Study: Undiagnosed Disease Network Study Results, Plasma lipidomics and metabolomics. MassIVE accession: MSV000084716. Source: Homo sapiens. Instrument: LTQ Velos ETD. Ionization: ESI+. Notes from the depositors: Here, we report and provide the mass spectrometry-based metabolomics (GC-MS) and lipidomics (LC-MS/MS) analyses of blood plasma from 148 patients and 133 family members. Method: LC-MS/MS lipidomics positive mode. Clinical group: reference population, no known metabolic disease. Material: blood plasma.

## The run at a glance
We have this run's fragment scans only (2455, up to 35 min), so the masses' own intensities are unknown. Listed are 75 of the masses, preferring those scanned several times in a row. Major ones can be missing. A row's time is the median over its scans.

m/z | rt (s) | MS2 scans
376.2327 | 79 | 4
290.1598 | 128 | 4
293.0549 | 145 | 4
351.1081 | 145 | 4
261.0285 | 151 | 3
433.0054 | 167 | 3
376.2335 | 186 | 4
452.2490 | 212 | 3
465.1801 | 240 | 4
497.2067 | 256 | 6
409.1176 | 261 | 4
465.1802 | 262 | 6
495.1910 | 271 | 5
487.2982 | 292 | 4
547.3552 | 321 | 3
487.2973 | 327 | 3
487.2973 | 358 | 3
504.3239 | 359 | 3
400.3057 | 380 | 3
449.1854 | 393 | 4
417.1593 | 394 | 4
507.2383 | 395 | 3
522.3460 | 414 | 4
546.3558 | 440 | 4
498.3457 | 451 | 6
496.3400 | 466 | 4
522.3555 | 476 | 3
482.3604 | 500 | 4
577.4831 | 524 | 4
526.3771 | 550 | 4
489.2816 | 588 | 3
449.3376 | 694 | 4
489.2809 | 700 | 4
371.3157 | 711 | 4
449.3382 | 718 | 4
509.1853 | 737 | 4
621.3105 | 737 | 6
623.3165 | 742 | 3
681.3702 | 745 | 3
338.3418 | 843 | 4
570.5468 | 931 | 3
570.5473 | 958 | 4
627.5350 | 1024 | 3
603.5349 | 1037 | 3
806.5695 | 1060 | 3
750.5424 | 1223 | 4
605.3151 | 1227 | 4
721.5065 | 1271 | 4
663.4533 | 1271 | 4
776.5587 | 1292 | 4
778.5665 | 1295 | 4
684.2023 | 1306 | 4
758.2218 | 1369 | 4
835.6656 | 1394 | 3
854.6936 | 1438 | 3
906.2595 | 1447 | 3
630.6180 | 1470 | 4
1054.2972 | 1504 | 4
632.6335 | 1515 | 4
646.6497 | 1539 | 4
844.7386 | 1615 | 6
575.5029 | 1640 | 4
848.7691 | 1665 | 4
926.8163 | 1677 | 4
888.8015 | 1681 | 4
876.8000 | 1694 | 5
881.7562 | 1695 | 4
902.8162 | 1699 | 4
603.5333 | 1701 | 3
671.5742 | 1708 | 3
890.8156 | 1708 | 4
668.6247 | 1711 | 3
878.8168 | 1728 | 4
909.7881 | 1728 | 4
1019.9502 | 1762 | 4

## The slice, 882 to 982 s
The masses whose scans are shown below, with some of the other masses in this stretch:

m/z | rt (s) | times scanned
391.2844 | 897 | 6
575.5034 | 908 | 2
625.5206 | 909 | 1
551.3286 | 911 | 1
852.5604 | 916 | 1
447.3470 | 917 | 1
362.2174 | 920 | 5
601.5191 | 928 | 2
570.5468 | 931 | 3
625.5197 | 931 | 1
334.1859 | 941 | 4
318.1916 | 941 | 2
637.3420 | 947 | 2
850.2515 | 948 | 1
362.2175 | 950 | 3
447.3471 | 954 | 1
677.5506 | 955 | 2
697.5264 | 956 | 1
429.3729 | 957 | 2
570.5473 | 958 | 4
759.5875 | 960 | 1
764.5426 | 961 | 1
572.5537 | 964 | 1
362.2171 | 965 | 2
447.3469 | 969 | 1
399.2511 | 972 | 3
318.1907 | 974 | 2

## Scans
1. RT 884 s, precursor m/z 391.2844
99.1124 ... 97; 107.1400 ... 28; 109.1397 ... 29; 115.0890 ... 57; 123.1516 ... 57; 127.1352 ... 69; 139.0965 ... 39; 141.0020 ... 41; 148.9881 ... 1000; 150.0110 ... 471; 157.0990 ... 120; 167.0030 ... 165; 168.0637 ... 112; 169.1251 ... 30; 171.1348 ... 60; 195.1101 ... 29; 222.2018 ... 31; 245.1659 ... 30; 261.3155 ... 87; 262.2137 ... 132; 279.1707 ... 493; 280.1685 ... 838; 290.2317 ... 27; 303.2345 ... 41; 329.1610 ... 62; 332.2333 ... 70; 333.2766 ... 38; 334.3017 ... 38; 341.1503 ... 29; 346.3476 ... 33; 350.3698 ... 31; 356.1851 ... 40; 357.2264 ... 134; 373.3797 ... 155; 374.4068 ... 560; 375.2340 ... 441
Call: Ion formula probably C24H39O4+.

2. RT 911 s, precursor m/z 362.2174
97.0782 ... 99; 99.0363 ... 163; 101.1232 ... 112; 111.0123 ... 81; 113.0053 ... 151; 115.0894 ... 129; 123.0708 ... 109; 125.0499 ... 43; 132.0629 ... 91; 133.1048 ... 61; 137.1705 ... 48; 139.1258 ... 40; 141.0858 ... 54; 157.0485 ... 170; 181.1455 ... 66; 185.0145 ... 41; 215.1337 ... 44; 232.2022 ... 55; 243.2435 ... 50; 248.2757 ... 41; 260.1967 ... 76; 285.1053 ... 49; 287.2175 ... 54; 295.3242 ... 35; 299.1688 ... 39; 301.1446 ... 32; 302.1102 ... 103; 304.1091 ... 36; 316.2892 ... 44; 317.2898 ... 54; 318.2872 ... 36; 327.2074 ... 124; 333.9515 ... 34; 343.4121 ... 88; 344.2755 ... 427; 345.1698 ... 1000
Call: The ion is C17H32NO7+. This scan alone may not settle the call.

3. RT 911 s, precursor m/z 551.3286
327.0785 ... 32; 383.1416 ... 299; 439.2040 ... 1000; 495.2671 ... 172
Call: [M+H]+ of C34H47O4P; best candidate, uncertain: bis(2,4-ditert-butylphenyl) phenyl phosphate, CC(C)(C)c1ccc(OP(=O)(Oc2ccccc2)Oc2ccc(C(C)(C)C)cc2C(C)(C)C)c(C(C)(C)C)c1.
Assigned peaks:
383.1416 C22H24O4P+
439.2040 C26H32O4P+
495.2671 C30H40O4P+ (loss of C4H8)
Candidates for C34H47O4P [M+H]+, with the chance of each:
bis(2,4-ditert-butylphenyl) phenyl phosphate, CC(C)(C)c1ccc(OP(=O)(Oc2ccccc2)Oc2ccc(C(C)(C)C)cc2C(C)(C)C)c(C(C)(C)C)c1: 0.55
something else: 0.45

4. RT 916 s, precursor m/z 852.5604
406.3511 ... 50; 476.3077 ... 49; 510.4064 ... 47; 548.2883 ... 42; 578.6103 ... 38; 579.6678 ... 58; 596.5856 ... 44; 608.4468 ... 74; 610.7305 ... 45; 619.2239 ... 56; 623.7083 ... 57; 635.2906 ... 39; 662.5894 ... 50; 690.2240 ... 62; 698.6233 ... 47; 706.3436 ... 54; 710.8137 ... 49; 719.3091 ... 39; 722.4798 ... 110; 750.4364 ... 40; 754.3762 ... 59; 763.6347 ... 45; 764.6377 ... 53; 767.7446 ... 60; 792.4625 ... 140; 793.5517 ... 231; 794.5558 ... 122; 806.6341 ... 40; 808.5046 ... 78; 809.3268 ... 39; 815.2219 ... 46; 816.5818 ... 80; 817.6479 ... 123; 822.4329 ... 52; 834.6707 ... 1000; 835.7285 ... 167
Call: Ion formula probably C43H83NO13P+. This ion alone may not settle the call.

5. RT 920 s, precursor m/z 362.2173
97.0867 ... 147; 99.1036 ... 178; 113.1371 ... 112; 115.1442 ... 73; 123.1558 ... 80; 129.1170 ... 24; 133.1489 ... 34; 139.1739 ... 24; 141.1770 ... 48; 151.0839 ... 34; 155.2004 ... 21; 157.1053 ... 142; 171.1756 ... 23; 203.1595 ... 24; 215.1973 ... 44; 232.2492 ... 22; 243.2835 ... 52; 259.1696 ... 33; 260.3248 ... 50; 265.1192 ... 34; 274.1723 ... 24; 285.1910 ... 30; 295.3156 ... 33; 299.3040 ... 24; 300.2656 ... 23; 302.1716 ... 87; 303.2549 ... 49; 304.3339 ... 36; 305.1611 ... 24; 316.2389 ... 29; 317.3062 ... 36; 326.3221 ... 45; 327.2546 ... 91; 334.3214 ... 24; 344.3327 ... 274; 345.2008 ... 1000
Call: The ion is C17H32NO7+. This scan alone may not settle the call.

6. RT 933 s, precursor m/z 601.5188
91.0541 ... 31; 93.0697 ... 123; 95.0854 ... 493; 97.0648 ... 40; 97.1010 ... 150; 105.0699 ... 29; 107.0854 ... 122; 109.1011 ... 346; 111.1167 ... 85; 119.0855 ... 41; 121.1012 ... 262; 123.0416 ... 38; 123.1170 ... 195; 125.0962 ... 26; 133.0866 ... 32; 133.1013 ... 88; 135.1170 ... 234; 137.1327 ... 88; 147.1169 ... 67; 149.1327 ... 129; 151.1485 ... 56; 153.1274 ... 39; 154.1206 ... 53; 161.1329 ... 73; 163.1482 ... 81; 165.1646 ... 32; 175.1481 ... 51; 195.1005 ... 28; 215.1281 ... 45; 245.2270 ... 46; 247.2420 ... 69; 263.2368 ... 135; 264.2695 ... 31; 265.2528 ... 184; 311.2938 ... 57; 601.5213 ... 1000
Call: Ion C39H69O4+, likely [M+H-H2O]+ of C39H70O5; structure open.
Assigned peaks:
91.0541 C7H7+
93.0697 C7H9+
95.0854 C7H11+
97.0648 C6H9O+
97.1010 C7H13+
105.0699 C8H9+
107.0854 C8H11+
109.1011 C8H13+
111.1167 C8H15+
119.0855 C9H11+
121.1012 C9H13+
123.1170 C9H15+
125.0962 C8H13O+
133.1013 C10H13+
135.1170 C10H15+
137.1327 C10H17+
147.1169 C11H15+
149.1327 C11H17+
151.1485 C11H19+
153.1274 C10H17O+
161.1329 C12H17+
163.1482 C12H19+
165.1646 C12H21+
175.1481 C13H19+
215.1281 C11H19O4+
245.2270 C18H29+
247.2420 C18H31+
263.2368 C18H31O+
265.2528 C18H33O+
311.2938 C20H39O2+
601.5213 C39H69O4+ precursor

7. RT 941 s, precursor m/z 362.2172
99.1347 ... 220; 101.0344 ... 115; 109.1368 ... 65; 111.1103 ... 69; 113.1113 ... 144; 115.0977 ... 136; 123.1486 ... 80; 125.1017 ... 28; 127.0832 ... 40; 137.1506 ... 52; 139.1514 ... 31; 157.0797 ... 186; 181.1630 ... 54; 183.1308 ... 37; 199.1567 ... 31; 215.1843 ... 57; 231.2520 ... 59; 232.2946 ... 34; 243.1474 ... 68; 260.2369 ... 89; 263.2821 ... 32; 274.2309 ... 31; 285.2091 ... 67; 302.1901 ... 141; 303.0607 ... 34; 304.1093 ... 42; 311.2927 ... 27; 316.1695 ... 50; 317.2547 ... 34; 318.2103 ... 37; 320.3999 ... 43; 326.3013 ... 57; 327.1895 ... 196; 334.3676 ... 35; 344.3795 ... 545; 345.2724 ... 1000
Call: The ion is C17H32NO7+. This scan alone may not settle the call.

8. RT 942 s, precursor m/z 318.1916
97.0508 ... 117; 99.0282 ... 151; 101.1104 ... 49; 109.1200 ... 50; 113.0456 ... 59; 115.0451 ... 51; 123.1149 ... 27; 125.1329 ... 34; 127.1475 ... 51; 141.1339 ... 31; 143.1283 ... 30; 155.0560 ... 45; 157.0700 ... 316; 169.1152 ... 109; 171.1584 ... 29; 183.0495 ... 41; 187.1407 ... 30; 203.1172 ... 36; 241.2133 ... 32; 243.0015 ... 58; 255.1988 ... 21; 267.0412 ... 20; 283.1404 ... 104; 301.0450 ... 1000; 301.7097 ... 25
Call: The ion is C15H28NO6+. This scan alone may not settle the call. Some main peaks are unassigned, so the spectrum may be mixed.

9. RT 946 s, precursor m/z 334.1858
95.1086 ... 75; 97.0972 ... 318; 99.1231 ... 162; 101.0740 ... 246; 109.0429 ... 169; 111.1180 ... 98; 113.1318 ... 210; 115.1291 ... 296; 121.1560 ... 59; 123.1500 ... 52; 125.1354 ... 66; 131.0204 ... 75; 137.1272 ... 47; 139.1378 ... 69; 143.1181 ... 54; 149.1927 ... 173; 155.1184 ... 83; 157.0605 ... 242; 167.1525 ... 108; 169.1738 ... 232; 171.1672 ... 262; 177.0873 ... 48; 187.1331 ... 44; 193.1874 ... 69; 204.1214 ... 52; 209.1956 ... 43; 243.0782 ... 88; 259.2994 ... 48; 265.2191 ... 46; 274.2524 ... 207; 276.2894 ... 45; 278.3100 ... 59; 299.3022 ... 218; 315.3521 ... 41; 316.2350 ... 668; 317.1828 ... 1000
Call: By mass alone: 157.0605 C6H9N2O3+, 155.1184 C8H15N2O+, 143.1181 C7H15N2O+. No confident formula. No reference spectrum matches.

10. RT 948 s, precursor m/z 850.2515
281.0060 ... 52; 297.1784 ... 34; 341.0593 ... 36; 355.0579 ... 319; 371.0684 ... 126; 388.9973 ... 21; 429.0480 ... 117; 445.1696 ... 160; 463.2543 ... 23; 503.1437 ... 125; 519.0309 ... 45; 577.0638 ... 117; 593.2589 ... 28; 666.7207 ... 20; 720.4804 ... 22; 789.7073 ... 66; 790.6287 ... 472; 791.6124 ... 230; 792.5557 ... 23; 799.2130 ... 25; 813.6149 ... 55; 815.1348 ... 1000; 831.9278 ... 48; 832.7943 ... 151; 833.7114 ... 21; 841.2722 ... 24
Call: Reads as siloxane background ion. This scan alone may not settle the call.

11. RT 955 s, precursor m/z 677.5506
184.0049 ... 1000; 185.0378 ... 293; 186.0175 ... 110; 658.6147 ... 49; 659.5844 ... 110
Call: Ion formula probably C37H76N2O6P+. The selected precursor is its M+2 isotope peak.

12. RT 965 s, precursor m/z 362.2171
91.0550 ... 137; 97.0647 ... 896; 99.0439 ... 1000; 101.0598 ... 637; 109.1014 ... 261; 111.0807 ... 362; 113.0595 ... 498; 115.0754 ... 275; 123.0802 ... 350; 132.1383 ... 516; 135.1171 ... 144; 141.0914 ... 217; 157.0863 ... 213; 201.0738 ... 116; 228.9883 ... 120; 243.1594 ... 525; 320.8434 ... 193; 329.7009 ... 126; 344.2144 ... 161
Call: The ion is C17H32NO7+.
Assigned peaks:
91.0550 C7H7+
97.0647 C6H9O+
99.0439 C5H7O2+
101.0598 C5H9O2+
109.1014 C8H13+
111.0807 C7H11O+
113.0595 C6H9O2+
115.0754 C6H11O2+
123.0802 C8H11O+
135.1171 C10H15+
141.0914 C8H13O2+
157.0863 C8H13O3+
243.1594 C13H23O4+

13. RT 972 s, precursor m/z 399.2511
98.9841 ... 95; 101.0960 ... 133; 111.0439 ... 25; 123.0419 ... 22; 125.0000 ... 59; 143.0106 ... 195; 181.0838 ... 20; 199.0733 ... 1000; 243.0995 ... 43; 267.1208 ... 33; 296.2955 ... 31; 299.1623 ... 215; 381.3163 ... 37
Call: Level 3: C18H39O7P | [M+H]+ | Tri(butoxyethyl)phosphate or isomer | CCCCOCCOP(=O)(OCCOCCCC)OCCOCCCC.
Assigned peaks:
98.9841 H4O4P+
101.0960 C6H13O+
125.0000 C2H6O4P+
143.0106 C2H8O5P+
199.0733 C6H16O5P+
243.0995 C8H20O6P+
299.1623 C12H28O6P+

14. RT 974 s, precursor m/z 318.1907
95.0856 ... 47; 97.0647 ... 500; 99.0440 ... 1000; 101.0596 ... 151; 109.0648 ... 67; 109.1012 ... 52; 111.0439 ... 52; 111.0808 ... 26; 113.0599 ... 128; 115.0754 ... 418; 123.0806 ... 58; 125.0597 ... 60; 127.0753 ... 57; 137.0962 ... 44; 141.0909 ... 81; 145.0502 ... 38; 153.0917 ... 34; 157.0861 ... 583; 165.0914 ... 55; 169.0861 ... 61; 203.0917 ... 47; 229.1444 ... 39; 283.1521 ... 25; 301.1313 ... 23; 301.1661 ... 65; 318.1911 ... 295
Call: The ion is C15H28NO6+.
Assigned peaks:
95.0856 C7H11+
97.0647 C6H9O+
99.0440 C5H7O2+
101.0596 C5H9O2+
109.0648 C7H9O+
109.1012 C8H13+
111.0439 C6H7O2+
113.0599 C6H9O2+
115.0754 C6H11O2+
123.0806 C8H11O+
125.0597 C7H9O2+
127.0753 C7H11O2+
137.0962 C9H13O+
141.0909 C8H13O2+
157.0861 C8H13O3+
165.0914 C10H13O2+
169.0861 C9H13O3+
203.0917 C9H15O5+
301.1661 C15H25O6+ (loss of NH3)
318.1911 C15H28NO6+ precursor

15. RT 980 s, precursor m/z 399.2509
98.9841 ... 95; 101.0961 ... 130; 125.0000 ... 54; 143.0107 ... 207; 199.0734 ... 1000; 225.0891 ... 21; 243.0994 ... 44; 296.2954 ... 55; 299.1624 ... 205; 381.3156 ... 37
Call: Tentative: Tri(butoxyethyl)phosphate (C18H39O7P, [M+H]+), CCCCOCCOP(=O)(OCCOCCCC)OCCOCCCC, or a close isomer. Belongs to Organic acids and derivatives > Organic phosphoric acids and derivatives.
Assigned peaks:
98.9841 H4O4P+
101.0961 C6H13O+
125.0000 C2H6O4P+
143.0107 C2H8O5P+
199.0734 C6H16O5P+
225.0891 C8H18O5P+
243.0994 C8H20O6P+
299.1624 C12H28O6P+

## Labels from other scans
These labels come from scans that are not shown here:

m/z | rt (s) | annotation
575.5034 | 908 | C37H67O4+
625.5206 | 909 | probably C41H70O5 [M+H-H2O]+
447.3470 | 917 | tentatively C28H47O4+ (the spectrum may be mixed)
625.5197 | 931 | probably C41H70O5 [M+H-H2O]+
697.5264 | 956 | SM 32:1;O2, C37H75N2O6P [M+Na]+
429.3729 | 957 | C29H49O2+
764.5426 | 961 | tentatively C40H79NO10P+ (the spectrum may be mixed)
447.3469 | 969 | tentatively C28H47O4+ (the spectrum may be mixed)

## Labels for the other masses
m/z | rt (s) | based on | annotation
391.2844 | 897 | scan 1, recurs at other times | tentatively C24H39O4+ (perhaps background, or a peak's tail)
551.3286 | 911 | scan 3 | tentatively bis(2,4-ditert-butylphenyl) phenyl phosphate, C34H47O4P [M+H]+, usually a lab contaminant
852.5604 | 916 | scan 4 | tentatively C43H83NO13P+
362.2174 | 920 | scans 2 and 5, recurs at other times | probably C17H32NO7+ (perhaps background, or a peak's tail)
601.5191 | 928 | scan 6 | probably C39H70O5 [M+H-H2O]+
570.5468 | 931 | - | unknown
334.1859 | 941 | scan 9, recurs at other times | unknown (perhaps background, or a peak's tail)
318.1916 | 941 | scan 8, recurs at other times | probably C15H28NO6+ (the spectrum may be mixed) (perhaps background, or a peak's tail)
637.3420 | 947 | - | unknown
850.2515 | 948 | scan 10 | probably a siloxane background ion
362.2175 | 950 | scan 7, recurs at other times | probably C17H32NO7+ (perhaps background, or a peak's tail)
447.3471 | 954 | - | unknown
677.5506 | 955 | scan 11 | perhaps an isotope peak of C37H76N2O6P+
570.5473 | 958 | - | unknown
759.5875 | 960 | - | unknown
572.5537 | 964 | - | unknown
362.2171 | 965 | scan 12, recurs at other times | C17H32NO7+ (perhaps background, or a peak's tail)
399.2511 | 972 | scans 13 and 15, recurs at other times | tentatively Tri(butoxyethyl)phosphate or an isomer, C18H39O7P [M+H]+, usually a lab contaminant (perhaps background, or a peak's tail)
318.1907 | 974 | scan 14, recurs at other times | C15H28NO6+ (perhaps background, or a peak's tail)